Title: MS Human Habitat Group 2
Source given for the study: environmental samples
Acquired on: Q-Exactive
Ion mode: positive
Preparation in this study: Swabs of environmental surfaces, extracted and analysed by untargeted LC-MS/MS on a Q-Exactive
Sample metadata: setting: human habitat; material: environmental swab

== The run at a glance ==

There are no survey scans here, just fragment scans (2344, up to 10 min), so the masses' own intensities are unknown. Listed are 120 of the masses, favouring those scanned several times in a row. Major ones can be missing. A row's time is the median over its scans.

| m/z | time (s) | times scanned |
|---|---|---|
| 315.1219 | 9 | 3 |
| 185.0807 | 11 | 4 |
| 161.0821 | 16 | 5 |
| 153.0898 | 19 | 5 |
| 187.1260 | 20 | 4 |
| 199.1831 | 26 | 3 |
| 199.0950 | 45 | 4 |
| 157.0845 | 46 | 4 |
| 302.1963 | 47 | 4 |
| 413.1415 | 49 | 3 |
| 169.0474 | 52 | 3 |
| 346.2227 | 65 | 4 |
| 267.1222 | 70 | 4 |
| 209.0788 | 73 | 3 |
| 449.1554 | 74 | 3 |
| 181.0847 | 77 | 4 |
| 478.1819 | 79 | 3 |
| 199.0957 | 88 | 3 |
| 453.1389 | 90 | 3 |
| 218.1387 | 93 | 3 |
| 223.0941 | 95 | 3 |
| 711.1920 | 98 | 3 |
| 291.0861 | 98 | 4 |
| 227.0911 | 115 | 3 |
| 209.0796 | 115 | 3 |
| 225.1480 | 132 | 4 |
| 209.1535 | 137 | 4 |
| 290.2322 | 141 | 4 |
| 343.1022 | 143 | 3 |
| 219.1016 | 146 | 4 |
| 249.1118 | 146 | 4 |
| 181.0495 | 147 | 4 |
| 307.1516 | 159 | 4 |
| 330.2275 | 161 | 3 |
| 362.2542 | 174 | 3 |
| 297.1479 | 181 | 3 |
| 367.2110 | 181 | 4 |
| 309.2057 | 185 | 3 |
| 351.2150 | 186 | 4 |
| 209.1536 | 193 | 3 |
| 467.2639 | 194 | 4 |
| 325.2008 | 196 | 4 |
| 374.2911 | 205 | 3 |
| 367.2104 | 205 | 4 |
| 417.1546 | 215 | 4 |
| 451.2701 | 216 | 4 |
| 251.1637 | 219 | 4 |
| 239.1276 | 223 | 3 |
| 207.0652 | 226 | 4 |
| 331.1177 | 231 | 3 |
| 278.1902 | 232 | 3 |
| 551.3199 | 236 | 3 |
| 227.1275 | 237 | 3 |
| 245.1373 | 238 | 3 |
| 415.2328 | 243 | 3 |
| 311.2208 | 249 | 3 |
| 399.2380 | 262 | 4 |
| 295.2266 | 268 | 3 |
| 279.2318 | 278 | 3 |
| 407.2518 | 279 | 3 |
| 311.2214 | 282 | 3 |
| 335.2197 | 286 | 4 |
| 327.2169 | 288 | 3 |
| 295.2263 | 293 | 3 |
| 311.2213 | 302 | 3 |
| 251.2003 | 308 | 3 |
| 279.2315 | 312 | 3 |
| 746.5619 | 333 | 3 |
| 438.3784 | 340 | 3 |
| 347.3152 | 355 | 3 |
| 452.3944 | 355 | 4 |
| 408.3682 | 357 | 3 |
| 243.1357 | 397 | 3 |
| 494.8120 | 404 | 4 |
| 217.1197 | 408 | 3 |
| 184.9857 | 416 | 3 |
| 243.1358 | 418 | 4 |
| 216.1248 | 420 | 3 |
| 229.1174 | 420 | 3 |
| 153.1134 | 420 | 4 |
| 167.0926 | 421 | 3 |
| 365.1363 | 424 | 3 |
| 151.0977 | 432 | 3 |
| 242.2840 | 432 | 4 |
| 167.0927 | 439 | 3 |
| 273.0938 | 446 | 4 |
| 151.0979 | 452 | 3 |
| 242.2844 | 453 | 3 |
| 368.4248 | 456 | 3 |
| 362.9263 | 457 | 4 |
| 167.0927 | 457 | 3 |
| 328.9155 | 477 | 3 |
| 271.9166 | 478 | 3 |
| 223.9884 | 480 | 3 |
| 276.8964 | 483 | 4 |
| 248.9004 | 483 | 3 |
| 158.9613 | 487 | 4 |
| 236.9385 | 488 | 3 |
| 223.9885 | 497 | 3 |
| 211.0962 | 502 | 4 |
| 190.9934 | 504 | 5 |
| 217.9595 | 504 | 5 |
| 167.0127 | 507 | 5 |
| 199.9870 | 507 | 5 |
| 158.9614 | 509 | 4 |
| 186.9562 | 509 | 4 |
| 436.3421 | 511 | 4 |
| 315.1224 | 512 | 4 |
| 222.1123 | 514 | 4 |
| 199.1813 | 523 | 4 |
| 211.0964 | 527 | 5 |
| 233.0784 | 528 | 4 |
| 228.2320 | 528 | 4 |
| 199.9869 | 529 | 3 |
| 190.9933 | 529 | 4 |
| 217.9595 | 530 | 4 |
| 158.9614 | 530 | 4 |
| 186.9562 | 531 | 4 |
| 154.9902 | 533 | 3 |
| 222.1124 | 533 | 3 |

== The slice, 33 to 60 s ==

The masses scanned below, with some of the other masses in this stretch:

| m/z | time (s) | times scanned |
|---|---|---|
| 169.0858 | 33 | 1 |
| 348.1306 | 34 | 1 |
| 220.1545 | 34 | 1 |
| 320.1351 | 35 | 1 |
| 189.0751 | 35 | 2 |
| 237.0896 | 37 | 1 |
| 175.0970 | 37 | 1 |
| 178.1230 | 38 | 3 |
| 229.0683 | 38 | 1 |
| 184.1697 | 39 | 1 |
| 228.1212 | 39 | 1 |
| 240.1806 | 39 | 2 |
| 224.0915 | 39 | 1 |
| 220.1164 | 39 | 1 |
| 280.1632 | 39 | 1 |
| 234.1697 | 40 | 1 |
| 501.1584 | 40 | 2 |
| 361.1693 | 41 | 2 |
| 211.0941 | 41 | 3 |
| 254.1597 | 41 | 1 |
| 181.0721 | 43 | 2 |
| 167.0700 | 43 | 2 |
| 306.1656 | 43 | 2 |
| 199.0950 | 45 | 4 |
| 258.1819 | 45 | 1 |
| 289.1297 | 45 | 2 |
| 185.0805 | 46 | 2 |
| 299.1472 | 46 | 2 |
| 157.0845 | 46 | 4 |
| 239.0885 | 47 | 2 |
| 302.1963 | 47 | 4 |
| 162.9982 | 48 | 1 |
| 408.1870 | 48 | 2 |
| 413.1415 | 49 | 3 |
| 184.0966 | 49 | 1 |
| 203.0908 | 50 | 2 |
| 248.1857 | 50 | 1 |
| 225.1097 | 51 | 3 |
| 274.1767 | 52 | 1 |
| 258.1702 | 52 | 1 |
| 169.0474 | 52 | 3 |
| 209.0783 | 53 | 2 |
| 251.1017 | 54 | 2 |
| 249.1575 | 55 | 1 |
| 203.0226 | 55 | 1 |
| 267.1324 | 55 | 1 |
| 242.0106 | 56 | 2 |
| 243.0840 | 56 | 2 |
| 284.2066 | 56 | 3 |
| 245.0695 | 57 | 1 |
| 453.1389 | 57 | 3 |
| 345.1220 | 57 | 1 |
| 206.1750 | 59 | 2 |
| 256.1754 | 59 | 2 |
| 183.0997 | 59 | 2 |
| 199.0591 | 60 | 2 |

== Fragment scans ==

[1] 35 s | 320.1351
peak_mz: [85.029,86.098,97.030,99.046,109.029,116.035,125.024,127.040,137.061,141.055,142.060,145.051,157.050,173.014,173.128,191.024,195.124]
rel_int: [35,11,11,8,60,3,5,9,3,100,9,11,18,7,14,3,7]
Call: Best ion formula, uncertain: C13H22NO8+. This ion alone may not settle the call. (p = 0.55).
Peak formulas, by exact mass:
- 85.029 = C4H5O2+
- 109.029 = C6H5O2+
- 125.024 = C6H5O3+
- 141.055 = C7H9O3+
- 157.050 = C7H9O4+

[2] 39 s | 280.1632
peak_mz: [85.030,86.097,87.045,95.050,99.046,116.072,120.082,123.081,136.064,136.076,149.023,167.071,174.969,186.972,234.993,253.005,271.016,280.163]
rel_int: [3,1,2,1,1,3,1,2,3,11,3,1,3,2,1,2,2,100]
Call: Formula: undetermined. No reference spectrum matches.

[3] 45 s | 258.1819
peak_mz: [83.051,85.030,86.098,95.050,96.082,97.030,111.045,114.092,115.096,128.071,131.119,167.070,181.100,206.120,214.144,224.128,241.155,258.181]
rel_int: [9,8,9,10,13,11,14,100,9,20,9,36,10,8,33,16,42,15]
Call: Precursor loses NH3 to 241.155. Formula candidates: C12H24N3O3+ 0.55. Top candidate: [M+H]+ of C12H23N3O3. Assuming C12H24N3O3+: peaks explained: 241.155 C12H21N2O3+, 214.144 C11H20NO3+, 128.071 C6H10NO2+, 114.092 C6H12NO+, 111.045 C6H7O2+. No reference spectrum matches.

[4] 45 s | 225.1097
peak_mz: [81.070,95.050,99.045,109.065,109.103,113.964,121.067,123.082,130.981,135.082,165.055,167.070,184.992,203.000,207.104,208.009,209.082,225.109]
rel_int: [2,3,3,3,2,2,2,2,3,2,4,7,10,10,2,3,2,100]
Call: Best ion formula, uncertain: C10H18NaO4+. This scan alone may not settle the call.

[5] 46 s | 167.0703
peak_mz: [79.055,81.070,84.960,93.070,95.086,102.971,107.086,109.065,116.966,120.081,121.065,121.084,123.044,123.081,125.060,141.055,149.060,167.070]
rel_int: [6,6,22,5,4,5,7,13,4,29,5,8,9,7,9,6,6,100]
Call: Precursor loses H2O to 149.060, C2H2O to 125.060, C2H2O3 to 93.070, C3H2O3 to 81.070. Fragments with one fitting formula: 141.055 C7H9O3+, 125.060 C7H9O2+, 123.044 C7H7O2+, 121.065 C8H9O+, 109.065 C7H9O+, 107.086 C8H11+, 95.086 C7H11+, 93.070 C7H9+, 81.070 C6H9+, 79.055 C6H7+. Formula: undetermined. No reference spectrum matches.

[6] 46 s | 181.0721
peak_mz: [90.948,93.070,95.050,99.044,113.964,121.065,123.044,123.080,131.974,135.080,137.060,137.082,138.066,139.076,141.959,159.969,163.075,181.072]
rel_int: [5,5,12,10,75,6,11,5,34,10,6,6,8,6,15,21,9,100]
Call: Best ion formula, uncertain: C7H9N4O2+. Much of the strong signal is not assigned to this ion.

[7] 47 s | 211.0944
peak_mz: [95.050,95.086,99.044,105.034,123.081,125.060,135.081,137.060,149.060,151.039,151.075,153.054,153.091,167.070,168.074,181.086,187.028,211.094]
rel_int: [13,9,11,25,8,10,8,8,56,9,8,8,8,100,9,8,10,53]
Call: Best ion formula, uncertain: C9H16NaO4+. This ion alone may not settle the call.

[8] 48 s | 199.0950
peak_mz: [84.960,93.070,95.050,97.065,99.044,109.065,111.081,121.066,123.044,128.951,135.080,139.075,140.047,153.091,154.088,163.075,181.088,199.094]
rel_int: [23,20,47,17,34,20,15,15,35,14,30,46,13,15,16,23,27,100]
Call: Precursor loses 2 H2O to 163.075, CH2O2 to 153.091, C2H4O2 to 139.075, CH2O2 + H2O to 135.080. Fragments with one fitting formula: 123.044 C7H7O2+, 111.081 C7H11O+, 109.065 C7H9O+, 99.044 C5H7O2+, 97.065 C6H9O+, 95.050 C6H7O+. Formula: undetermined. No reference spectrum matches.

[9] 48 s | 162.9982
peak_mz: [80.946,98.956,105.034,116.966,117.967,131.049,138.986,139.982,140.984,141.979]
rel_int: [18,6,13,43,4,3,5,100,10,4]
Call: Reads as inorganic or metal-containing ion. (p = 0.80)

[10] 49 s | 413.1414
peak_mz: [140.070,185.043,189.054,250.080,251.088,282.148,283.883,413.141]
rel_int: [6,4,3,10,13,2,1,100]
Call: C17H26NaO10+; most likely C17H26O10 as [M+Na]+. No structure assigned.

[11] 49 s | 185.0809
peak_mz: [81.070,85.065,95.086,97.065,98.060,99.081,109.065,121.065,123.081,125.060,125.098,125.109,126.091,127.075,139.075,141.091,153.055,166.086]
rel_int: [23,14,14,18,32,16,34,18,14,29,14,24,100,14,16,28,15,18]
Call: Composition C9H13O4+; not identified further. (p = 0.95).
Peak formulas, by exact mass:
- 81.070 = C6H9+
- 85.065 = C5H9O+
- 95.086 = C7H11+
- 97.065 = C6H9O+
- 99.081 = C6H11O+
- 109.065 = C7H9O+
- 121.065 = C8H9O+
- 125.060 = C7H9O2+
- 127.075 = C7H11O2+
- 139.075 = C8H11O2+
- 141.091 = C8H13O2+
- 153.055 = C8H9O3+

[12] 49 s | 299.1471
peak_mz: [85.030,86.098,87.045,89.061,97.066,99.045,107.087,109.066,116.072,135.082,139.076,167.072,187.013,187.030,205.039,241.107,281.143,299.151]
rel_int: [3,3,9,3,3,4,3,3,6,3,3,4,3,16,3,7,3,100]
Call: Fragments with one fitting formula: 116.072 C5H10NO2+. Formula: undetermined. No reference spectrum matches.

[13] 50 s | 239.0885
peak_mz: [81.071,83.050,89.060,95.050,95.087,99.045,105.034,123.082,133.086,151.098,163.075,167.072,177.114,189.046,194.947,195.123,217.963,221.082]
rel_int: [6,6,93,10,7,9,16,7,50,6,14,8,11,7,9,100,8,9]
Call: Fragments with one fitting formula: 133.086 C6H13O3+, 89.060 C4H9O2+, 83.050 C5H7O+. Formula: undetermined. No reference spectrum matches.

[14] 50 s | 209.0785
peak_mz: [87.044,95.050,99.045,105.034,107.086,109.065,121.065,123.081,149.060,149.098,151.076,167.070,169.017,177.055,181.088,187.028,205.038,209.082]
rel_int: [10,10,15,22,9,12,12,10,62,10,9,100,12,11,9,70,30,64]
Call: Fragments with one fitting formula: 109.065 C7H9O+, 107.086 C8H11+, 99.045 C5H7O2+, 95.050 C6H7O+, 87.044 C4H7O2+. Formula: undetermined. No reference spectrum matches.

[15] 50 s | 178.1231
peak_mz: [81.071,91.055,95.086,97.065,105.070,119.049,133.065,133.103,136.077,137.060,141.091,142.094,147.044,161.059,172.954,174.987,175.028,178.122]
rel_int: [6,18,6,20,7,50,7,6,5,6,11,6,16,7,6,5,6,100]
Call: Best ion formula, uncertain: C11H16NO+. (p = 0.81).
Peak formulas, by exact mass:
- 91.055 = C7H7+
- 95.086 = C7H11+
- 97.065 = C6H9O+
- 105.070 = C8H9+
- 119.049 = C8H7O+
- 133.065 = C9H9O+
- 178.122 = C11H16NO+ precursor

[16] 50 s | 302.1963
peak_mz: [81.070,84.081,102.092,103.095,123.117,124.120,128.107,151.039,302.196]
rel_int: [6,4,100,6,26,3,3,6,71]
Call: Likely CC1(C)CC(OC(=O)CCC(=O)O)CC(C)(C)N1CCO (C15H27NO5, [M+H]+). (p = 0.71).
Possible structures for C15H27NO5 [M+H]+ (probability):
- CC1(C)CC(OC(=O)CCC(=O)O)CC(C)(C)N1CCO: 0.71
- not listed: 0.29
Peak formulas, by exact mass:
- 81.070 = C6H9+
- 84.081 = C5H10N+ tetrahydropyridinium (piperidine type)
- 102.092 = C5H12NO+
- 123.117 = C9H15+
- 151.039 = C8H7O3+
- 302.196 = C15H28NO5+ precursor

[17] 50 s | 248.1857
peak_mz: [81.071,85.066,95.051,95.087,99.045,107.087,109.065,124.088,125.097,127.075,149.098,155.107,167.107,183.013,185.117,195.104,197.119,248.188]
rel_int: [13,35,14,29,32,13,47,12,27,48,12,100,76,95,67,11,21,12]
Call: C12H26NO4+; most likely C12H22O4 as [M+NH4]+. No structure assigned. (p = 0.76).
Peak formulas, by exact mass:
- 81.071 = C6H9+
- 107.087 = C8H11+
- 109.065 = C7H9O+
- 127.075 = C7H11O2+
- 155.107 = C9H15O2+
- 167.107 = C10H15O2+
- 185.117 = C10H17O3+
- 248.188 = C12H26NO4+ precursor

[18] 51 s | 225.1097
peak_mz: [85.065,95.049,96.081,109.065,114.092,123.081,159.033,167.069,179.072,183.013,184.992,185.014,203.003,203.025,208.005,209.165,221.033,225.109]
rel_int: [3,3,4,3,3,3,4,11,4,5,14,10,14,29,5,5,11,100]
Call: Best ion formula, uncertain: C10H18NaO4+.

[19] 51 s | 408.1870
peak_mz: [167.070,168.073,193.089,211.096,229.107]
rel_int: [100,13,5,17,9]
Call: Elutes with scan 10, and together they fit one molecule, C17H26O10, as [M+Na]+ there and [M+NH4]+ here. [M+NH4]+ of C17H26O10; a weak lead is COc1cc(CC(O)CO)cc(OC)c1OC1OC(CO)C(O)C(O)C1O or something close to it. (p = 0.53).
Peak formulas, by exact mass:
- 167.070 = C9H11O3+
- 211.096 = C11H15O4+
- 229.107 = C11H17O5+

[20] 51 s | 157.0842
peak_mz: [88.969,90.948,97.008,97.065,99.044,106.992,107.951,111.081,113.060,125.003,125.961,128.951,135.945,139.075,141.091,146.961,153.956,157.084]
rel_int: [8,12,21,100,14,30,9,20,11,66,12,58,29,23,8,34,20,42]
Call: Best ion formula, uncertain: C6H14NaO3+. This spectrum alone may not be enough to confirm it. Much of the strong signal is not assigned to this ion.

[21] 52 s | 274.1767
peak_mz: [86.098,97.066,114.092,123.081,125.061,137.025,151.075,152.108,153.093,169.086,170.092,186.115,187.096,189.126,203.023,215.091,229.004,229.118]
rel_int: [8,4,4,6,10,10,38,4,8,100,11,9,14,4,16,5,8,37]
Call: Best ion formula, uncertain: C12H24N3O4+. This scan alone may not settle the call. (p = 0.52).
Peak formulas, by exact mass:
- 114.092 = C6H12NO+
- 151.075 = C9H11O2+
- 169.086 = C9H13O3+
- 187.096 = C9H15O4+
- 229.118 = C10H17N2O4+

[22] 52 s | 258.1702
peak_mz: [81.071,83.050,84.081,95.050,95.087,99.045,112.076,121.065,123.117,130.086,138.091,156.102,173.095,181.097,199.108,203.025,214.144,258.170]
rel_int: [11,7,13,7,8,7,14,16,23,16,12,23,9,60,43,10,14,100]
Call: Best ion formula, uncertain: C13H24NO4+. This scan alone may not settle the call.

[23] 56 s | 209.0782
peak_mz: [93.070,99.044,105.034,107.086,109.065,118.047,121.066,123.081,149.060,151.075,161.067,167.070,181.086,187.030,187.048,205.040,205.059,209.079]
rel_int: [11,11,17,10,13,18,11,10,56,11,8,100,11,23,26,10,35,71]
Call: C9H14NaO4+; most likely C9H14O4 as [M+Na]+. No structure assigned. This ion alone may not settle the call. (p = 0.89).
Peak formulas, by exact mass:
- 93.070 = C7H9+
- 99.044 = C5H7O2+
- 105.034 = C7H5O+
- 107.086 = C8H11+
- 109.065 = C7H9O+
- 149.060 = C9H9O2+
- 151.075 = C9H11O2+
- 167.070 = C9H11O3+
- 209.079 = C9H14NaO4+ precursor

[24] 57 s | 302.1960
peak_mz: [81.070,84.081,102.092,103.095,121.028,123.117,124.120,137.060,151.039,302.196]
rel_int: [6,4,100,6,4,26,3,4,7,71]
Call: Likely CC1(C)CC(OC(=O)CCC(=O)O)CC(C)(C)N1CCO (C15H27NO5, [M+H]+). (p = 0.71).
Possible structures for C15H27NO5 [M+H]+ (probability):
- CC1(C)CC(OC(=O)CCC(=O)O)CC(C)(C)N1CCO: 0.71
- not listed: 0.29
Peak formulas, by exact mass:
- 81.070 = C6H9+
- 102.092 = C5H12NO+
- 123.117 = C9H15+
- 151.039 = C8H7O3+
- 302.196 = C15H28NO5+ precursor

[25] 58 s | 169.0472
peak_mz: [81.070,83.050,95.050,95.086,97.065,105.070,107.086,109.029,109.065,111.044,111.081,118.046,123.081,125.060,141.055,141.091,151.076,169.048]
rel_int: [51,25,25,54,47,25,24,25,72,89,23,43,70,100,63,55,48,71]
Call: Best ion formula, uncertain: C6H10NaO4+. This scan alone may not settle the call. Much of the strong signal is not assigned to this ion.

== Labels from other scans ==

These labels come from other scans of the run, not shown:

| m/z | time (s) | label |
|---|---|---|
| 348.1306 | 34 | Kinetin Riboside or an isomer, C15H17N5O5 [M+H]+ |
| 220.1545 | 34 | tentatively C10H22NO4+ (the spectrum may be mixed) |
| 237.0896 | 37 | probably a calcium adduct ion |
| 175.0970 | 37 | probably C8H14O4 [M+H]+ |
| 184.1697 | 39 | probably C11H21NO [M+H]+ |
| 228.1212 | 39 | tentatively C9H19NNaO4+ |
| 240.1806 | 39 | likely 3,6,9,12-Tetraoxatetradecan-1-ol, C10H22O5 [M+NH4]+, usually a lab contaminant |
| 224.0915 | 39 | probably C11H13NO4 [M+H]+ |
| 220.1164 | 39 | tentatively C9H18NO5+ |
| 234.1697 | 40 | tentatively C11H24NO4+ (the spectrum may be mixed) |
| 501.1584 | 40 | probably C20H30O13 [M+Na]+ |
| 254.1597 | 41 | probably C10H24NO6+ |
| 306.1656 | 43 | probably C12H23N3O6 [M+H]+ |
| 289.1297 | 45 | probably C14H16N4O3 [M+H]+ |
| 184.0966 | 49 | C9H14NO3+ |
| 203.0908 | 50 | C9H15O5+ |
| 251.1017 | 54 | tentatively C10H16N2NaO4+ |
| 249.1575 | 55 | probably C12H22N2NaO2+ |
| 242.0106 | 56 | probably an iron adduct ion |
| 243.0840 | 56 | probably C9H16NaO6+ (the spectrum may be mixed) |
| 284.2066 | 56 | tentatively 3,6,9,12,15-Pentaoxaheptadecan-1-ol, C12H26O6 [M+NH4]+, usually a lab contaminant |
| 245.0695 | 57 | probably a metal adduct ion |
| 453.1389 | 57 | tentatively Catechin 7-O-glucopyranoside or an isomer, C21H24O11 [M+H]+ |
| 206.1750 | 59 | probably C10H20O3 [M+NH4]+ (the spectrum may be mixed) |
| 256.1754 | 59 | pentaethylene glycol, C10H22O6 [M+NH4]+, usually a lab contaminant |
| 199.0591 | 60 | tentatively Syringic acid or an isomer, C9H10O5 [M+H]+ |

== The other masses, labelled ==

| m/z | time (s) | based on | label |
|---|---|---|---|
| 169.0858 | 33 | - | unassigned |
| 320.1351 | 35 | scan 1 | tentatively C13H22NO8+ |
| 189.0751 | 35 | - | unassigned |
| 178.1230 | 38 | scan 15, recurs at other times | tentatively C11H16NO+ (perhaps background, or a peak's tail) |
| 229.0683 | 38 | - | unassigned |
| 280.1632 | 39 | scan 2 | unassigned |
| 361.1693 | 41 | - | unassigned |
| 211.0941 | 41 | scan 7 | tentatively C9H16NaO4+ |
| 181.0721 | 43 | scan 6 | tentatively C7H9N4O2+ (the spectrum may be mixed) |
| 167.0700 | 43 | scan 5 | unassigned |
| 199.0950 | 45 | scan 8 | unassigned |
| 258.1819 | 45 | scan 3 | unassigned |
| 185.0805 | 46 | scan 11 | C9H13O4+ |
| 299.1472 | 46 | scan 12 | unassigned |
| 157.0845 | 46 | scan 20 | tentatively C6H14NaO3+ (the spectrum may be mixed) |
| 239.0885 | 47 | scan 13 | unassigned |
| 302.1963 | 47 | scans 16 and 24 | likely CC1(C)CC(OC(=O)CCC(=O)O)CC(C)(C)N1CCO, C15H27NO5 [M+H]+, usually a lab contaminant |
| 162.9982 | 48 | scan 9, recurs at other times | probably an inorganic or metal-containing ion (perhaps background, or a peak's tail) |
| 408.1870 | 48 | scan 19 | tentatively COc1cc(CC(O)CO)cc(OC)c1OC1OC(CO)C(O)C(O)C1O or an isomer, C17H26O10 [M+NH4]+ |
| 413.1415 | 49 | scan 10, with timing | probably [M+Na]+ of the molecule that gives 408.1870 (tentatively COc1cc(CC(O)CO)cc(OC)c1OC1OC(CO)C(O)C(O)C1O or an isomer) |
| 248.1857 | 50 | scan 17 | probably C12H22O4 [M+NH4]+ |
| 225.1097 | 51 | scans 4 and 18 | tentatively C10H18NaO4+ |
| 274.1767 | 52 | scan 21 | tentatively C12H24N3O4+ |
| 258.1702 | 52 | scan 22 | tentatively C13H24NO4+ |
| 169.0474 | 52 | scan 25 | tentatively C6H10NaO4+ (the spectrum may be mixed) |
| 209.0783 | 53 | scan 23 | probably C9H14O4 [M+Na]+ |
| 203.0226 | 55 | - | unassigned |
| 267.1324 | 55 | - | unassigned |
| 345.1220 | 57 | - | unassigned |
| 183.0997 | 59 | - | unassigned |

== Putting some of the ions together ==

- At 48 s, 2 masses probably come from one molecule, tentatively COc1cc(CC(O)CO)cc(OC)c1OC1OC(CO)C(O)C(O)C1O or an isomer (C17H26O10): 408.1870 [M+NH4]+ and 413.1415 [M+Na]+.